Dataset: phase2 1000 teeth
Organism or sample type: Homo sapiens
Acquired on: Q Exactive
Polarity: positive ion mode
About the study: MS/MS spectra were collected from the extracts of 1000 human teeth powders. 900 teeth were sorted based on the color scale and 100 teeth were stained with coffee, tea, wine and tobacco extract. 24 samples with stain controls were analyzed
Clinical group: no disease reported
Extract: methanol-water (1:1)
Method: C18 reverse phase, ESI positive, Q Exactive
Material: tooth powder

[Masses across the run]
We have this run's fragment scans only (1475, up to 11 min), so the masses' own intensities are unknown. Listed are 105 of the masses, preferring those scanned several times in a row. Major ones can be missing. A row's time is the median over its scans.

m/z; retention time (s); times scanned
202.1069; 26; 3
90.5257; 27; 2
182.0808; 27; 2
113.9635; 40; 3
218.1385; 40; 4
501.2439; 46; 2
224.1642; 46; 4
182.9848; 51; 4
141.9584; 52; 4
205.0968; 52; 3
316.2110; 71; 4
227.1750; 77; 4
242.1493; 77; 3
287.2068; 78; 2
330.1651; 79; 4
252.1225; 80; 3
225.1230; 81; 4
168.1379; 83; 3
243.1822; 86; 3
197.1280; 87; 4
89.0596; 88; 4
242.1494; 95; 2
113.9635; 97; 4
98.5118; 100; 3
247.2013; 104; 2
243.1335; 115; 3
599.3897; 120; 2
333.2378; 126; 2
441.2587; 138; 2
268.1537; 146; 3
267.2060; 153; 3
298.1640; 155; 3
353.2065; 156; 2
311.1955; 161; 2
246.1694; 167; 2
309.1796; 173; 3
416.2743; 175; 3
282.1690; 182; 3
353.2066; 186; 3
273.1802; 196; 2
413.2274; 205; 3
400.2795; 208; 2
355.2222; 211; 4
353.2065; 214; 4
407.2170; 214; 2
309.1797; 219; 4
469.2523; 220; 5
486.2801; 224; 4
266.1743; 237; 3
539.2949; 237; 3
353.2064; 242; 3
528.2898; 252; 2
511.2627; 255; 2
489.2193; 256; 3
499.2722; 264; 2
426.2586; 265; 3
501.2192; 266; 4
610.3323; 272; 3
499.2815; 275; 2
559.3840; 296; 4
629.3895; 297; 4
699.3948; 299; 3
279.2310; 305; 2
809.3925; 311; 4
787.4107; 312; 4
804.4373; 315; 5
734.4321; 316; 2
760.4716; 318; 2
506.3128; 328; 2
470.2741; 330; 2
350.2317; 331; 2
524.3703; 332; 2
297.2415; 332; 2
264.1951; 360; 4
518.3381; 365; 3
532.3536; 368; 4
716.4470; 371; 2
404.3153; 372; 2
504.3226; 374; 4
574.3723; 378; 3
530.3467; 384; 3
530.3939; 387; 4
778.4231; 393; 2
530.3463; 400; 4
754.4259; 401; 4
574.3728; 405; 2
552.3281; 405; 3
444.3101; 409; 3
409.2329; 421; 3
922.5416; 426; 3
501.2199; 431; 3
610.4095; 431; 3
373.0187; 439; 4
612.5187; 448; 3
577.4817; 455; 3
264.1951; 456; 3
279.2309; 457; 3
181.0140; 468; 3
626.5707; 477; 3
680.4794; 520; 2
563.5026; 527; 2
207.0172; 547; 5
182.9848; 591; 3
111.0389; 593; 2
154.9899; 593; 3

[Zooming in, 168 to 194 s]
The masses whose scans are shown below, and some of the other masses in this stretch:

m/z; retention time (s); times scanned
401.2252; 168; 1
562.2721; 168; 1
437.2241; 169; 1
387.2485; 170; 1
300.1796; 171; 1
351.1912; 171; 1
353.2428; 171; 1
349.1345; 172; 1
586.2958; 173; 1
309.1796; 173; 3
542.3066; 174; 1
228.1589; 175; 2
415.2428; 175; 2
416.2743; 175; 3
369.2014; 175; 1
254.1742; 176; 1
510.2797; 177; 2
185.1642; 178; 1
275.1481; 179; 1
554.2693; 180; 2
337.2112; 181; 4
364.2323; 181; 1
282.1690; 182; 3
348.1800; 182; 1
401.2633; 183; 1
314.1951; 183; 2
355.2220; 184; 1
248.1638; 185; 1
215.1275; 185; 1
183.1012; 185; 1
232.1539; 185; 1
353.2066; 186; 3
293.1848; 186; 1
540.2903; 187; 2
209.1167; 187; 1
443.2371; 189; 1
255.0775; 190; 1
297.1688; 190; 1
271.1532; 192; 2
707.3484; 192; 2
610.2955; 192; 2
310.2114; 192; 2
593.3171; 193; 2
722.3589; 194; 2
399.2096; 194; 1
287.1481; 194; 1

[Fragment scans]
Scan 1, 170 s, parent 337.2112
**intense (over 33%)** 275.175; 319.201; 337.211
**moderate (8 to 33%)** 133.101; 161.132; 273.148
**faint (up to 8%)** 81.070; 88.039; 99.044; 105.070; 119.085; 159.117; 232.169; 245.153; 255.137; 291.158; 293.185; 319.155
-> Ion C18H29N2O4+, likely [M+H]+ of C18H28N2O4; structure open. Estimated probability 0.85.
Annotated peaks:
81.070 = C6H9+
88.039 = C3H6NO2+
99.044 = C5H7O2+
105.070 = C8H9+
119.085 = C9H11+
133.101 = C10H13+
159.117 = C12H15+
161.132 = C12H17+
245.153 = C16H21O2+ (C2H8N2O2 lost)
255.137 = C17H19O2+
273.148 = C17H21O3+
275.175 = C16H23N2O2+ (C2H6O2 lost)
293.185 = C16H25N2O3+ (C2H4O lost)
319.201 = C18H27N2O3+ (H2O lost)
337.211 = C18H29N2O4+ (precursor)

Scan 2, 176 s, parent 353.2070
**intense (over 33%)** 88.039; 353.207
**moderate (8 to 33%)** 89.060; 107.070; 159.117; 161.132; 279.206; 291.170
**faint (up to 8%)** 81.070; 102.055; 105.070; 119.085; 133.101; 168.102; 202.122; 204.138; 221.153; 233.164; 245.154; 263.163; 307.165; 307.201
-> The ion is C18H29N2O5+. Estimated probability 0.99.
Annotated peaks:
81.070 = C6H9+
88.039 = C3H6NO2+
102.055 = C4H8NO2+
105.070 = C8H9+
107.070 = C4H11O3+
119.085 = C9H11+
133.101 = C10H13+
159.117 = C12H15+
161.132 = C12H17+
168.102 = C9H14NO2+
202.122 = C13H16NO+
204.138 = C13H18NO+
221.153 = C14H21O2+
233.164 = C14H21N2O+
245.154 = C16H21O2+
263.163 = C16H23O3+ (C2H6N2O2 lost)
279.206 = C16H27N2O2+ (C2H2O3 lost)
291.170 = C16H23N2O3+ (C2H6O2 lost)
307.165 = C16H23N2O4+ (C2H6O lost)
307.201 = C17H27N2O3+ (CH2O2 lost)
353.207 = C18H29N2O5+ (precursor)

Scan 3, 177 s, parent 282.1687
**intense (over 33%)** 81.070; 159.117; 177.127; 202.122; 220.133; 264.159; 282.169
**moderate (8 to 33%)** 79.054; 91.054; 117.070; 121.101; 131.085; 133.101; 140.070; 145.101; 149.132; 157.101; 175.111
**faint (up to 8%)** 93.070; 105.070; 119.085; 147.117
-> The ion is C15H24NO4+. Estimated probability 1.00.
Annotated peaks:
79.054 = C6H7+
81.070 = C6H9+
91.054 = C7H7+
93.070 = C7H9+
105.070 = C8H9+
117.070 = C9H9+
119.085 = C9H11+
121.101 = C9H13+
131.085 = C10H11+
133.101 = C10H13+
140.070 = C7H10NO2+
145.101 = C11H13+
147.117 = C11H15+
149.132 = C11H17+
157.101 = C12H13+
159.117 = C12H15+
175.111 = C12H15O+
177.127 = C12H17O+
202.122 = C13H16NO+
220.133 = C13H18NO2+ (C2H6O2 lost)
264.159 = C15H22NO3+ (H2O lost)
282.169 = C15H24NO4+ (precursor)

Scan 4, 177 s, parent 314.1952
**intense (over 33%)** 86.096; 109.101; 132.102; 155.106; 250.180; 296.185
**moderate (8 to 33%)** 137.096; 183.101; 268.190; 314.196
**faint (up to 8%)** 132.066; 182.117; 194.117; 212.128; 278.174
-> Ion C16H28NO5+, likely [M+H]+ of C16H27NO5; structure open. Estimated probability 0.99. Likely class: Carboxylic acids and derivatives.
Annotated peaks:
86.096 = C5H12N+
109.101 = C8H13+
132.102 = C6H14NO2+
137.096 = C9H13O+
155.106 = C9H15O2+
182.117 = C10H16NO2+
183.101 = C10H15O3+
250.180 = C15H24NO2+ (CH2O2 + H2O lost)
268.190 = C15H26NO3+ (CH2O2 lost)
278.174 = C16H24NO3+ (2 H2O lost)
296.185 = C16H26NO4+ (H2O lost)
314.196 = C16H28NO5+ (precursor)

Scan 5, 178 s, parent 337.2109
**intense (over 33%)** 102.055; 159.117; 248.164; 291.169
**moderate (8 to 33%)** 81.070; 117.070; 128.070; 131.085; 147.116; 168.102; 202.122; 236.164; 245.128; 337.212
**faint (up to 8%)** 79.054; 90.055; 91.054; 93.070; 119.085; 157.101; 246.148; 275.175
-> Ion C18H29N2O4+, likely [M+H]+ of C18H28N2O4; structure open. Estimated probability 0.84.
Annotated peaks:
79.054 = C6H7+
81.070 = C6H9+
90.055 = C3H8NO2+
91.054 = C7H7+
102.055 = C4H8NO2+
117.070 = C9H9+
128.070 = C6H10NO2+
131.085 = C10H11+
147.116 = C11H15+
159.117 = C12H15+
168.102 = C9H14NO2+
202.122 = C13H16NO+
236.164 = C14H22NO2+
248.164 = C15H22NO2+ (C3H7NO2 lost)
291.169 = C16H23N2O3+ (C2H6O lost)
337.212 = C18H29N2O4+ (precursor)

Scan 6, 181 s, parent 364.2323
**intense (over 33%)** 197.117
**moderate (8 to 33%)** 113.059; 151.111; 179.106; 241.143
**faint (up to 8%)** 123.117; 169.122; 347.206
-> Best ion formula, uncertain: C17H34NO7+. Estimated probability 0.51.
Annotated peaks:
113.059 = C6H9O2+
123.117 = C9H15+
151.111 = C10H15O+
169.122 = C10H17O2+
179.106 = C11H15O2+
197.117 = C11H17O3+
347.206 = C17H31O7+ (NH3 lost)

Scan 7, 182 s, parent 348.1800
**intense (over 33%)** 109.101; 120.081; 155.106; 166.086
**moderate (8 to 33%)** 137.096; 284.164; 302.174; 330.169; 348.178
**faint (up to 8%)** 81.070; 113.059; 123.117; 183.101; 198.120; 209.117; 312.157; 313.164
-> Ion C19H26NO5+, likely [M+H]+ of C19H25NO5; structure open. Estimated probability 0.99. Likely class: Carboxylic acids and derivatives.
Annotated peaks:
109.101 = C8H13+
113.059 = C6H9O2+
120.081 = C8H10N+
123.117 = C9H15+
137.096 = C9H13O+
155.106 = C9H15O2+
166.086 = C9H12NO2+
183.101 = C10H15O3+
284.164 = C18H22NO2+ (CH2O2 + H2O lost)
302.174 = C18H24NO3+ (CH2O2 lost)
330.169 = C19H24NO4+ (H2O lost)
348.178 = C19H26NO5+ (precursor)
Chance of each structure for C19H25NO5 [M+H]+:
CC(C(=O)O)C1CCC(C(=O)NC(Cc2ccccc2)C(=O)O)CC1, p=18%
CC1(C(=O)O)CCC(C(=O)NC(Cc2ccccc2)C(=O)O)C1(C)C (in silico), p=8%
CC1(C(=O)NC(Cc2ccccc2)C(=O)O)CCC(C(=O)O)C1(C)C (in silico), p=3%
something else, p=71%

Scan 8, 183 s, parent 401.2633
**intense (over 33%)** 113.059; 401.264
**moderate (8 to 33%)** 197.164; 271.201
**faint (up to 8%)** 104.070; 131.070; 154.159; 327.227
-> Ion C20H37N2O6+, likely [M+H]+ of C20H36N2O6; structure open. Estimated probability 0.98. Likely class: Carboxylic acids and derivatives.
Annotated peaks:
104.070 = C4H10NO2+
113.059 = C6H9O2+
154.159 = C10H20N+
197.164 = C11H21N2O+
271.201 = C14H27N2O3+
327.227 = C17H31N2O4+ (C3H6O2 lost)
401.264 = C20H37N2O6+ (precursor)

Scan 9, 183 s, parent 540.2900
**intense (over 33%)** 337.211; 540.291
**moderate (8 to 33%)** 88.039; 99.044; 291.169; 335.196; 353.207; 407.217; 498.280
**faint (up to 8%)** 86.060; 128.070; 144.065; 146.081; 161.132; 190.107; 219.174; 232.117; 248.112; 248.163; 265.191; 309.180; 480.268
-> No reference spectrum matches. Ranked ion formulas (unconfirmed): C26H42N3O9+ 0.47. Mass differences fit C2H2O to 498.280, C8H13NO5 to 337.211. By mass alone: 161.132 C12H17+, 146.081 C6H12NO3+, 144.065 C6H10NO3+, 99.044 C5H7O2+, 88.039 C3H6NO2+, 86.060 C4H8NO+.

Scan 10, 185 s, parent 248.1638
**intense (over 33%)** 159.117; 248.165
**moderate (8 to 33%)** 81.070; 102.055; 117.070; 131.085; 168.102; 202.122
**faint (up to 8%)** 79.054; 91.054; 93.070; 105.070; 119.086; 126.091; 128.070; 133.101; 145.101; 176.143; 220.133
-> Ion C15H22NO2+, likely [M+H]+ of C15H21NO2; structure open. Estimated probability 0.72.
Annotated peaks:
79.054 = C6H7+
81.070 = C6H9+
91.054 = C7H7+
102.055 = C4H8NO2+
117.070 = C9H9+
119.086 = C9H11+
128.070 = C6H10NO2+
131.085 = C10H11+
133.101 = C10H13+
159.117 = C12H15+ (C3H7NO2 lost)
168.102 = C9H14NO2+ (C6H8 lost)
202.122 = C13H16NO+ (C2H6O lost)
248.165 = C15H22NO2+ (precursor)

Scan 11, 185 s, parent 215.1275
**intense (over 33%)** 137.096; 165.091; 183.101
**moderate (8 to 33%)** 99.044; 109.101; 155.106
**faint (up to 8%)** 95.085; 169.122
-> Ion C11H19O4+, likely [M+H]+ of C11H18O4; structure open. Estimated probability 0.93.
Annotated peaks:
95.085 = C7H11+
99.044 = C5H7O2+
109.101 = C8H13+
137.096 = C9H13O+ (C2H6O3 lost)
155.106 = C9H15O2+ (C2H4O2 lost)
165.091 = C10H13O2+
183.101 = C10H15O3+ (CH4O lost)

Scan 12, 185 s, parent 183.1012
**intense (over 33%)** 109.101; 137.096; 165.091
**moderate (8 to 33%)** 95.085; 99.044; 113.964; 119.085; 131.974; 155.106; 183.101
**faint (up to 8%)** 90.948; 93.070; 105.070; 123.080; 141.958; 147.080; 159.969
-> The ion is C10H15O3+. Estimated probability 1.00.
Annotated peaks:
95.085 = C7H11+ (C3H4O3 lost)
99.044 = C5H7O2+ (C5H8O lost)
105.070 = C8H9+ (C2H6O3 lost)
109.101 = C8H13+ (C2H2O3 lost)
119.085 = C9H11+ (CH2O2 + H2O lost)
123.080 = C8H11O+ (C2H4O2 lost)
137.096 = C9H13O+ (CH2O2 lost)
147.080 = C10H11O+ (2 H2O lost)
155.106 = C9H15O2+ (CO lost)
165.091 = C10H13O2+ (H2O lost)
183.101 = C10H15O3+ (precursor)

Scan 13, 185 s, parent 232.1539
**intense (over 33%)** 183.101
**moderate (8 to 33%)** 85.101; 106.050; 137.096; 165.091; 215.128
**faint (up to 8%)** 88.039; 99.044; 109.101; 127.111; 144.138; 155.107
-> Elutes with scan 11, and the two masses fit one molecule, C11H18O4, as [M+H]+ there and [M+NH4]+ here. So this ion is probably C11H22NO4+.
Annotated peaks:
85.101 = C6H13+
99.044 = C5H7O2+
109.101 = C8H13+
127.111 = C8H15O+
137.096 = C9H13O+
155.107 = C9H15O2+ (C2H7NO2 lost)
165.091 = C10H13O2+
183.101 = C10H15O3+
215.128 = C11H19O4+ (NH3 lost)

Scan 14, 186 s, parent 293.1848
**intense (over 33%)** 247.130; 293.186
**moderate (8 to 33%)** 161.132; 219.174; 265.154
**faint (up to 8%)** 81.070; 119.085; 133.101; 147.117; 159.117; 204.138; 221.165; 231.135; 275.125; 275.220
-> Best ion formula, uncertain: C16H25N2O3+. This scan alone may not settle the call.

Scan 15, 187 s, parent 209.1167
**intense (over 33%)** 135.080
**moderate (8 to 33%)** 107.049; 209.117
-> The ion is C12H17O3+. Estimated probability 0.99.
Annotated peaks:
107.049 = C7H7O+
135.080 = C9H11O+ (C3H6O2 lost)
209.117 = C12H17O3+ (precursor)

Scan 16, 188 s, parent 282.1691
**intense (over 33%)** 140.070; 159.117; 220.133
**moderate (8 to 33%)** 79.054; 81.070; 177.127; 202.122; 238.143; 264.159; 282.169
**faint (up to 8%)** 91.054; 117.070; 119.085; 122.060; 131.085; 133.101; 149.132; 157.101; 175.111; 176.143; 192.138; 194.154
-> The ion is C15H24NO4+. Estimated probability 1.00.
Annotated peaks:
79.054 = C6H7+
81.070 = C6H9+
91.054 = C7H7+
117.070 = C9H9+
119.085 = C9H11+
122.060 = C7H8NO+
131.085 = C10H11+
140.070 = C7H10NO2+
159.117 = C12H15+
175.111 = C12H15O+
177.127 = C12H17O+
194.154 = C12H20NO+ (C3H4O3 lost)
202.122 = C13H16NO+
220.133 = C13H18NO2+ (C2H6O2 lost)
238.143 = C13H20NO3+ (C2H4O lost)
264.159 = C15H22NO3+ (H2O lost)
282.169 = C15H24NO4+ (precursor)

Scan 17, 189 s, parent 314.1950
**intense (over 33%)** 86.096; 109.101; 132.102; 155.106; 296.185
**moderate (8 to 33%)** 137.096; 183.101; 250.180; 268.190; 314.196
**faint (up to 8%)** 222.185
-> Ion C16H28NO5+, likely [M+H]+ of C16H27NO5; structure open. Estimated probability 0.99. Likely class: Carboxylic acids and derivatives.
Annotated peaks:
86.096 = C5H12N+
109.101 = C8H13+
132.102 = C6H14NO2+
137.096 = C9H13O+
155.106 = C9H15O2+
183.101 = C10H15O3+
250.180 = C15H24NO2+ (CH2O2 + H2O lost)
268.190 = C15H26NO3+ (CH2O2 lost)
296.185 = C16H26NO4+ (H2O lost)
314.196 = C16H28NO5+ (precursor)

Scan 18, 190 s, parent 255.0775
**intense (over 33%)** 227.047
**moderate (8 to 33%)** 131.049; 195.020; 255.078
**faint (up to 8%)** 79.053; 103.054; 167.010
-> Best ion formula, uncertain: C14H16KO2+. Another ion of the same compound would help confirm this. Estimated probability 0.55.
Annotated peaks:
131.049 = C9H7O+
195.020 = C11H8KO+ (C3H8O lost)
227.047 = C12H12KO2+ (C2H4 lost)
255.078 = C14H16KO2+ (precursor)

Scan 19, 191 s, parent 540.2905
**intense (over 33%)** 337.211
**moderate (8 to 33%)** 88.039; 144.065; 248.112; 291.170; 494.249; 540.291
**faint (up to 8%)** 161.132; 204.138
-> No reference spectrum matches. Ranked ion formulas (unconfirmed): C26H42N3O9+ 0.31. Mass differences fit C8H13NO5 to 337.211. By mass alone: 144.065 C6H10NO3+, 88.039 C3H6NO2+.

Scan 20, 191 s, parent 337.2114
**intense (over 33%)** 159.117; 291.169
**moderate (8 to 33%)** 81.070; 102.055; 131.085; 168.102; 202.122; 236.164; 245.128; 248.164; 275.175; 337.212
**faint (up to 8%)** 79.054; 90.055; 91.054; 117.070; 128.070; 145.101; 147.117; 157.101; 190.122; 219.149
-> The ion is C18H29N2O4+. Estimated probability 0.94.
Annotated peaks:
79.054 = C6H7+
81.070 = C6H9+
102.055 = C4H8NO2+
117.070 = C9H9+
128.070 = C6H10NO2+
131.085 = C10H11+
145.101 = C11H13+
147.117 = C11H15+
159.117 = C12H15+
168.102 = C9H14NO2+
190.122 = C12H16NO+
202.122 = C13H16NO+
219.149 = C13H19N2O+
236.164 = C14H22NO2+
248.164 = C15H22NO2+ (C3H7NO2 lost)
275.175 = C16H23N2O2+ (C2H6O2 lost)
291.169 = C16H23N2O3+ (C2H6O lost)
337.212 = C18H29N2O4+ (precursor)

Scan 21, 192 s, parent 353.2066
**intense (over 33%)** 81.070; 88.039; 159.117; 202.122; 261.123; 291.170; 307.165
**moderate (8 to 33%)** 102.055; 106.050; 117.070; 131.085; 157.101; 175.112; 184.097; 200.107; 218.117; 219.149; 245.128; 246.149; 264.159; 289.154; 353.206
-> Best ion formula, uncertain: C18H29N2O5+. Estimated probability 0.65.
Annotated peaks:
81.070 = C6H9+
88.039 = C3H6NO2+
102.055 = C4H8NO2+
106.050 = C3H8NO3+
117.070 = C9H9+
131.085 = C10H11+
157.101 = C12H13+
159.117 = C12H15+
175.112 = C12H15O+
184.097 = C9H14NO3+
202.122 = C13H16NO+
218.117 = C13H16NO2+
219.149 = C13H19N2O+
246.149 = C15H20NO2+
264.159 = C15H22NO3+ (C3H7NO2 lost)
289.154 = C16H21N2O3+
291.170 = C16H23N2O3+ (C2H6O2 lost)
307.165 = C16H23N2O4+ (C2H6O lost)
353.206 = C18H29N2O5+ (precursor)

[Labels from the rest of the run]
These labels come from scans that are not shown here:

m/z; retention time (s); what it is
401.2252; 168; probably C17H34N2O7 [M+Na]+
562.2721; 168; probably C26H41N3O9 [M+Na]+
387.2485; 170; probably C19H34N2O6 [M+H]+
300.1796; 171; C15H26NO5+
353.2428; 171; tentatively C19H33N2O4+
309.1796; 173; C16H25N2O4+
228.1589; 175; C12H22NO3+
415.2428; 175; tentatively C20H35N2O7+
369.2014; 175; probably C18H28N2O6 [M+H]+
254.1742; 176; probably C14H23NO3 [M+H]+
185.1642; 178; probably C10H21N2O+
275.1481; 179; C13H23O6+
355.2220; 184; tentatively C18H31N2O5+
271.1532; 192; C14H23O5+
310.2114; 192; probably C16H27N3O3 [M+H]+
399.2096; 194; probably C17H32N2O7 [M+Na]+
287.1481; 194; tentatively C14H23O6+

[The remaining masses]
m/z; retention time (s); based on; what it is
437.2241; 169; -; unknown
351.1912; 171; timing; probably [M+H-H2O]+ of the molecule that gives 369.2014 (C18H28N2O6)
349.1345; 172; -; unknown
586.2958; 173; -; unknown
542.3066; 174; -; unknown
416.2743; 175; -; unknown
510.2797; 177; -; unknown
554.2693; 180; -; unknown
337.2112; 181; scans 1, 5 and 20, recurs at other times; probably C18H28N2O4 [M+H]+ (perhaps background, or a peak's tail)
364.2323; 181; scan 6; tentatively C17H34NO7+
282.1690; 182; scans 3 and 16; C15H24NO4+
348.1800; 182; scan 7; probably C19H25NO5 [M+H]+
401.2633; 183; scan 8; probably C20H36N2O6 [M+H]+
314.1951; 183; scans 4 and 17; probably C16H27NO5 [M+H]+
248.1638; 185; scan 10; probably C15H21NO2 [M+H]+
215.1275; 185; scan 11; probably C11H18O4 [M+H]+
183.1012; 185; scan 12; C10H15O3+
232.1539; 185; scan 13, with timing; probably [M+NH4]+ of the molecule that gives 215.1275 (C11H18O4)
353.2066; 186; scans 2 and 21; C18H29N2O5+
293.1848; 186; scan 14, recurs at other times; tentatively C16H25N2O3+ (perhaps background, or a peak's tail)
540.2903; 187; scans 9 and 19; unknown
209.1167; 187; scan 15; C12H17O3+
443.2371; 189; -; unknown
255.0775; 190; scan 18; tentatively C14H16KO2+
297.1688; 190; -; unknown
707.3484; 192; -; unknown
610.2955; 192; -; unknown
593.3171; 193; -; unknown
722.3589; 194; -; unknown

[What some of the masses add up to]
- At 175 s, 2 masses probably come from one molecule, C18H28N2O6: 369.2014 [M+H]+ and 351.1912 [M+H-H2O]+.
- At 185 s, 2 masses probably come from one molecule, C11H18O4: 215.1275 [M+H]+ and 232.1539 [M+NH4]+.